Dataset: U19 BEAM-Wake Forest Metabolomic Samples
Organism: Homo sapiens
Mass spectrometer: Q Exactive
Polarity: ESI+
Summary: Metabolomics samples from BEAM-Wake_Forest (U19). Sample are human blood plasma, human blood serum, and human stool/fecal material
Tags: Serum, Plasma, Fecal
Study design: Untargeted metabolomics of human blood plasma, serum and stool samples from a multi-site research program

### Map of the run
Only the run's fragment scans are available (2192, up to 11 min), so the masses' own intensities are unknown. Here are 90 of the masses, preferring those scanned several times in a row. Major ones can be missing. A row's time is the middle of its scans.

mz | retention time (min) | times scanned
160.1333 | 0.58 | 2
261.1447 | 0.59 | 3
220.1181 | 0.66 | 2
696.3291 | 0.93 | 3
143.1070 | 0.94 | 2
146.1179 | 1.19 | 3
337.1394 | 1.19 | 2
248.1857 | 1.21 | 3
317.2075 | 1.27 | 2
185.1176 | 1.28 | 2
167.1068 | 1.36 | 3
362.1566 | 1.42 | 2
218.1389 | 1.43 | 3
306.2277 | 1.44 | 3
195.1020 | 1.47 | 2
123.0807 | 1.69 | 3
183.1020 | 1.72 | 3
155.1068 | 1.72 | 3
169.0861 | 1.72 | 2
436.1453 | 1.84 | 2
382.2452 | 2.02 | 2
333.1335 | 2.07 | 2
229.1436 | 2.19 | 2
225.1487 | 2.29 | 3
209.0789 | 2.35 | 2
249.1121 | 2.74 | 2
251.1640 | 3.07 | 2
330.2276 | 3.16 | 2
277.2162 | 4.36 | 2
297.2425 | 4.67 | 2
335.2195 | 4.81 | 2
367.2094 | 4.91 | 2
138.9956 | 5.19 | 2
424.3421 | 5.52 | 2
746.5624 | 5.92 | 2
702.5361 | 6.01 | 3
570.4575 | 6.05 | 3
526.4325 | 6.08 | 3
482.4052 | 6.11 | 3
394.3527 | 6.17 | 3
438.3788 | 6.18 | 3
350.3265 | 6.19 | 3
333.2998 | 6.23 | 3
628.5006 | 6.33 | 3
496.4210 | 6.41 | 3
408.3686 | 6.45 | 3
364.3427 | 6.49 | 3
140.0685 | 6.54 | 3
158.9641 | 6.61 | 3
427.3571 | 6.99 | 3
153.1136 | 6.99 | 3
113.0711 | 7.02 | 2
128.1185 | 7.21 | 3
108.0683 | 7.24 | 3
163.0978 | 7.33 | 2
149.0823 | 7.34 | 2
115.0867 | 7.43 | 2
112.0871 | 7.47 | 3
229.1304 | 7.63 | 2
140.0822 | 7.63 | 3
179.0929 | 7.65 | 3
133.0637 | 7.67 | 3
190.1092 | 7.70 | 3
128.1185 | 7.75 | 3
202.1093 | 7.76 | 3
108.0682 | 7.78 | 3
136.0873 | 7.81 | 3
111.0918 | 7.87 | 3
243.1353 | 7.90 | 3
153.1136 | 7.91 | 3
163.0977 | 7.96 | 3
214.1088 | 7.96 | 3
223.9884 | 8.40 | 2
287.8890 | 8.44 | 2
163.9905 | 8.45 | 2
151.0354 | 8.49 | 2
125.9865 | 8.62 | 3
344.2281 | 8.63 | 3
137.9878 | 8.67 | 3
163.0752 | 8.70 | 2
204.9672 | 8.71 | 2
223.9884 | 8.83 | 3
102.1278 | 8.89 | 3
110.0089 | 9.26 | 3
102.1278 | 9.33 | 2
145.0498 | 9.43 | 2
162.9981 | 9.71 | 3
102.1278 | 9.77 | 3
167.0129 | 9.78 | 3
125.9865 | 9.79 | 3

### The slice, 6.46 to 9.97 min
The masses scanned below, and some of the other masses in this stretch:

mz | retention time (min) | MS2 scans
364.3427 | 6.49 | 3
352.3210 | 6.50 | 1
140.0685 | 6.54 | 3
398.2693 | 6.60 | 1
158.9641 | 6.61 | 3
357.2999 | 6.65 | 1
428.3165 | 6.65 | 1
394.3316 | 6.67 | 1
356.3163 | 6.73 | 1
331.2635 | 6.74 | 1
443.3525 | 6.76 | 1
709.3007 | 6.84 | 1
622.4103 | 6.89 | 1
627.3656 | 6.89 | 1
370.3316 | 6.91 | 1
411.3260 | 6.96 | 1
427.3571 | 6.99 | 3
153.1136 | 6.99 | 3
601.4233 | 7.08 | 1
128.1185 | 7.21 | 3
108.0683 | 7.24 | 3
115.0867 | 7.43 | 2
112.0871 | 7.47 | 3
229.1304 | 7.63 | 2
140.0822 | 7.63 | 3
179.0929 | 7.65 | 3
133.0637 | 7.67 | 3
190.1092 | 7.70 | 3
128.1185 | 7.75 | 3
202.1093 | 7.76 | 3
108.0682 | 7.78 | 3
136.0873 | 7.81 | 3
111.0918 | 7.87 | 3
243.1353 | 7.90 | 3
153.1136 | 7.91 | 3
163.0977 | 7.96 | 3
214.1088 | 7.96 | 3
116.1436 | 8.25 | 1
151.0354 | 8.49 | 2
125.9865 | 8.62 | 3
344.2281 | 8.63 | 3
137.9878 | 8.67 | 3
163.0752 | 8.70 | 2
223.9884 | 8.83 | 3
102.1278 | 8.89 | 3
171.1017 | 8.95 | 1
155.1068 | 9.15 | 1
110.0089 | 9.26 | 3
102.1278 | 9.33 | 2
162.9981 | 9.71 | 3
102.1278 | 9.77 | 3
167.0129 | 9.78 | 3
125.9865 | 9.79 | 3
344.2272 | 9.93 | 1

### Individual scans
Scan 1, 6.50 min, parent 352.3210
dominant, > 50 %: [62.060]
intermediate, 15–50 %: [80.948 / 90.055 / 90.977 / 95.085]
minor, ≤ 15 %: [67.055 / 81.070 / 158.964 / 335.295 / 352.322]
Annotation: Level 3: NAE 20:2 | C22H41NO2 | [M+H]+.

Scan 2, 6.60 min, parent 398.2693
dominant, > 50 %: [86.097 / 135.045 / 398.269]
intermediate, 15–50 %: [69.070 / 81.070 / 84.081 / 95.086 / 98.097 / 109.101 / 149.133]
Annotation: The ion is C25H36NO3+. Class: Benzodioxoles.

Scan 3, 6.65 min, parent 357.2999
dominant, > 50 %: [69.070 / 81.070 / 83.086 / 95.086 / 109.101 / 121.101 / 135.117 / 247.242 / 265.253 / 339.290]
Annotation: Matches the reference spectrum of MG 18:1: C21H40O4, ion [M+H]+. The chain is known only by its carbons and double bonds. Class: monoacylglycerol.

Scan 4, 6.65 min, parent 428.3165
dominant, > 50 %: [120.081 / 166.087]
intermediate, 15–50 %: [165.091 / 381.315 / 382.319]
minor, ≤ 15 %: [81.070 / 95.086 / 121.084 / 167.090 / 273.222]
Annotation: Ion C27H42NO3+, likely [M+H]+ of C27H41NO3; structure open. Class: Carboxylic acids and derivatives.

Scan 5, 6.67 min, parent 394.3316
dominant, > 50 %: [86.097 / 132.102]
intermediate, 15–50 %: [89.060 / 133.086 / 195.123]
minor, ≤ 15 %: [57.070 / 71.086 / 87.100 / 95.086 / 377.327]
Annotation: Ion C24H44NO3+, likely [M+H]+ of C24H43NO3; structure open. Class: Carboxylic acids and derivatives.

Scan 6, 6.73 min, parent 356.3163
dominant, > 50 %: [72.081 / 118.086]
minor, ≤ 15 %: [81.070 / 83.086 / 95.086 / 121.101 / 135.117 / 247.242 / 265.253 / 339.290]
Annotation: Ion C21H42NO3+, likely [M+H]+ of C21H41NO3; structure open. Class: Carboxylic acids and derivatives.
Chance of each structure for C21H41NO3 [M+H]+: N-Palmitoyl valine, CCCCCCCCCCCCCCCC(=O)NC(C(=O)O)C(C)C 19% | 2-(hexadecanoylamino)pentanoic acid, CCCCCCCCCCCCCCCC(=O)NC(CCC)C(=O)O 3% | none of these 78%

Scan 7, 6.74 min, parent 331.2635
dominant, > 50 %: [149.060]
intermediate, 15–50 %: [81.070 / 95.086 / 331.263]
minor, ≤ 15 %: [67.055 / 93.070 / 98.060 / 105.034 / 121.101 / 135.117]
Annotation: The ion is C22H35O2+.

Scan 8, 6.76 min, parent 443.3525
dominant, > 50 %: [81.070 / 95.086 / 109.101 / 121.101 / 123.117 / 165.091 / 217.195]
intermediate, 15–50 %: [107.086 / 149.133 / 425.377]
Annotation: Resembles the [M+H-H2O]+ spectrum of 24(S)-hydroxycholesterol (CC(C)C(O)CCC(C)C1CCC2C3CC=C4CC(O)CCC4(C)C3CCC12C, m/z 385.3465); the precursor differs by +C2H2O2. Ion formula C29H47O3+. The formula is firmer than the structure.

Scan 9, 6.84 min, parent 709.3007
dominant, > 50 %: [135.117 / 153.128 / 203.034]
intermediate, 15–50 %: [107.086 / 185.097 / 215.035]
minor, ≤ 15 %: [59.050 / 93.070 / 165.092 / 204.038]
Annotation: Ion C42H45O10+, likely [M+H]+ of C42H44O10; structure open. Class: Coumarins and derivatives.
Chance of each structure: C=C(C)C(CCC(C)=CCOc1c2ccoc2cc2oc(=O)ccc12)OC(C)(C)C(O)CCC(C)=CCOc1c2ccoc2cc2oc(=O)ccc12 as [M+H]+ 22% | Paradisin A, CC(=CCOc1c2ccoc2cc2oc(=O)ccc12)CCC(OC(C)(C)C(O)CCC(C)=CCOc1c2ccoc2cc2oc(=O)ccc12)C(C)(C)O as [M+H-H2O]+ 15% | CC(=CCOc1c2c(cc3occc13)OC1(C=C2)OC(CCC(C)=CCOc2c3ccoc3cc3oc(=O)ccc23)C(C)(C)O1)CCC1OC1(C)C as [M+H]+ 11% | CC(=CCOC1=CC2(Oc3cc4occc4cc31)OC(CCC(C)=CCOc1c3ccoc3cc3oc(=O)ccc13)C(C)(C)O2)CCC1OC1(C)C as [M+H]+ 7% | CC(=CCOc1c2ccoc2cc2oc(=O)ccc12)CCC(OC(C)(C)C(O)CCC(C)=CCOc1c2ccoc2cc2oc(=O)ccc12)=C(C)C as [M+H]+ (in silico) 3% | none of these 42%

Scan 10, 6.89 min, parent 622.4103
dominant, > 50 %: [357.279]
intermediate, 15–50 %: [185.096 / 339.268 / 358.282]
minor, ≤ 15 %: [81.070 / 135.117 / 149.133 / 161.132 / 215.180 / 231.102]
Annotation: Ion C38H56NO6+, likely [M+NH4]+ of C38H52O6; structure open. Class: Steroids and steroid derivatives.
Chance of each structure for C38H52O6 [M+NH4]+: COc1ccc2cc(C(C)C(=O)OC3CCC4(C)C(C3)CC(O)C3C4CCC4(C)C(C(C)CCC(=O)O)CCC34)ccc2c1 (in silico) 9% | COc1ccc2cc(C(C)C(=O)OC3CCC4(C)C(CCC5C4CC(O)C4(C)C(C(C)CCC(=O)O)CCC54)C3)ccc2c1 (in silico) 3% | none of these 88%

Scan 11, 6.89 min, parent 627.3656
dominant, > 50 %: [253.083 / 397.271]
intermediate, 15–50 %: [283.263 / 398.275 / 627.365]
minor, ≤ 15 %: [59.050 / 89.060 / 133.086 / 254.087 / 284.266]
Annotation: Appears at about the same time as scan 10, and together they fit one molecule, C38H52O6, as [M+NH4]+ there and [M+Na]+ here. That would make the ion C38H52NaO6+.

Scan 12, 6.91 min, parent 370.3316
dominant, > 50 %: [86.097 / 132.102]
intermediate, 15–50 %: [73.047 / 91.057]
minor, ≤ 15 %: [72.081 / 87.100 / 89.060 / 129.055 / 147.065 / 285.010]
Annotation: Ion C22H44NO3+, likely [M+H]+ of C22H43NO3; structure open. Class: Carboxylic acids and derivatives.

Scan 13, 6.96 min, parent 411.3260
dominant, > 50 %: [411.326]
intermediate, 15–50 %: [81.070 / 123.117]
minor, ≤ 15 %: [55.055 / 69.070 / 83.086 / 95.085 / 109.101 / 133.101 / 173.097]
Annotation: The ion is C28H43O2+. Class: Steroids and steroid derivatives.

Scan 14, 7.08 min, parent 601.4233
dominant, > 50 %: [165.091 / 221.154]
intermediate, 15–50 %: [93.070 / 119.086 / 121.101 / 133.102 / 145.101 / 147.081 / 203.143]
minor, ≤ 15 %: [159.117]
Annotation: The ion is C40H57O4+. Class: Prenol lipids.

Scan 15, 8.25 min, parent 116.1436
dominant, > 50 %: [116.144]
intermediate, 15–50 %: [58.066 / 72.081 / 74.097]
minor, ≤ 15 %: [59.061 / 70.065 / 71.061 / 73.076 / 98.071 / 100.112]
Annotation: Losses from the precursor: C3H6 to 74.097. Best ion formula, uncertain: C7H18N+. Class: Organonitrogen compounds.

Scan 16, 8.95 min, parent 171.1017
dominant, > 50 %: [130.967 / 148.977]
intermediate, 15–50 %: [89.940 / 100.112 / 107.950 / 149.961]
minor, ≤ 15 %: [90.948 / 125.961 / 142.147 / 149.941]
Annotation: Best ion formula, uncertain: C9H15O3+. The call may need more than this one scan. Some main peaks are unassigned, so the spectrum may be mixed.

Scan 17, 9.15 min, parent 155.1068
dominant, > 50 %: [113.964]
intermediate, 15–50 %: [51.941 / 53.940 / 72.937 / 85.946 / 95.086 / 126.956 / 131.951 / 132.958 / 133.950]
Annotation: Losses from the precursor: C2H4O2 to 95.086. Best ion formula, uncertain: C9H15O2+. The call may need more than this one scan. Some main peaks are unassigned, so the spectrum may be mixed.

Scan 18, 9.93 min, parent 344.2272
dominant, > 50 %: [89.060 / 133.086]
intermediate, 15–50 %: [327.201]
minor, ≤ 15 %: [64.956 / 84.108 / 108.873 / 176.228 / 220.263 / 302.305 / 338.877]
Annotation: Losses from the precursor: NH3 to 327.201. Low-mass fragments fit 133.086 C6H13O3+, 89.060 C4H9O2+. Possible markers: 133.086 (polyethylene glycol unit), 89.060 (polyethylene glycol unit).

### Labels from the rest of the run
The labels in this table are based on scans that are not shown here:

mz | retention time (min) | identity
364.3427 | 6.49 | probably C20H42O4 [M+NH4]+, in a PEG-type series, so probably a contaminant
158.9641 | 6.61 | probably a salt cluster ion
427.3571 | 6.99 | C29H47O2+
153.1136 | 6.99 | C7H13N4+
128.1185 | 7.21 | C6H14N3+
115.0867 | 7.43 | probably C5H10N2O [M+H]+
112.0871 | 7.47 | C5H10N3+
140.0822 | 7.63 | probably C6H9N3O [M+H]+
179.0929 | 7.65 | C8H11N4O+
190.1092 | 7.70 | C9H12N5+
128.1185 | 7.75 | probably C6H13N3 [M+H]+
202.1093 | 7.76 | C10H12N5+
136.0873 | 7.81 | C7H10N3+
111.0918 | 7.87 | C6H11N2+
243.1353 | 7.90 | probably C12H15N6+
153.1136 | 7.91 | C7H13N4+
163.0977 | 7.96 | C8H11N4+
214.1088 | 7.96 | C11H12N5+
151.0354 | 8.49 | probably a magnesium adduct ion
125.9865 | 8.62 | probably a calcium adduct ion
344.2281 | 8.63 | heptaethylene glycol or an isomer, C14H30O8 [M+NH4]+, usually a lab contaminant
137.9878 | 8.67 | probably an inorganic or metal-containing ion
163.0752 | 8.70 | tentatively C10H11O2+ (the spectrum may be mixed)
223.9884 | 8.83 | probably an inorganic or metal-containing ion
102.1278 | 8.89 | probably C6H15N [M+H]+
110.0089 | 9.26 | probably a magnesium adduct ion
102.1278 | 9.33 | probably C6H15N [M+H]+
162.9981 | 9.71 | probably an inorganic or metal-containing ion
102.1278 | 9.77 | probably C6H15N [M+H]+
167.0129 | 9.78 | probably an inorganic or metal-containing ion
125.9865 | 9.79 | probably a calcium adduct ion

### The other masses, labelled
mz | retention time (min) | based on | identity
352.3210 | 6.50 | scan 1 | NAE 20:2, C22H41NO2 [M+H]+
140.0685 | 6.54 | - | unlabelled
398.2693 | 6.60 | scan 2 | C25H36NO3+
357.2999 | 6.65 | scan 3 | putatively MG 18:1, C21H40O4 [M+H]+
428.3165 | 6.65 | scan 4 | probably C27H41NO3 [M+H]+
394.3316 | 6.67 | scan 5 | probably C24H43NO3 [M+H]+
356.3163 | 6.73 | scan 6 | probably C21H41NO3 [M+H]+
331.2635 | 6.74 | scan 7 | C22H35O2+
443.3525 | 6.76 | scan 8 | C29H47O3+
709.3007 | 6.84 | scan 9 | probably C42H44O10 [M+H]+
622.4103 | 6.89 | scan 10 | probably C38H52O6 [M+NH4]+
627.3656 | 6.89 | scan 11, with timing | probably [M+Na]+ of the molecule that gives 622.4103 (C38H52O6)
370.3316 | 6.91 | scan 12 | probably C22H43NO3 [M+H]+
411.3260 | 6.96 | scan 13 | C28H43O2+
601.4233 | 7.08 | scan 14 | C40H57O4+
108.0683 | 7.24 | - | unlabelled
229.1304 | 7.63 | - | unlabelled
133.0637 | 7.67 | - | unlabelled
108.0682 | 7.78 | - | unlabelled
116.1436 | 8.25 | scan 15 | tentatively C7H18N+
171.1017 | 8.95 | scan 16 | tentatively C9H15O3+ (the spectrum may be mixed)
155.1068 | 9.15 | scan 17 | tentatively C9H15O2+ (the spectrum may be mixed)
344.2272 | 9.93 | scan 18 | unlabelled

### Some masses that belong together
- At 6.89 min, 2 masses probably come from one molecule, C38H52O6: 622.4103 [M+NH4]+ and 627.3656 [M+Na]+.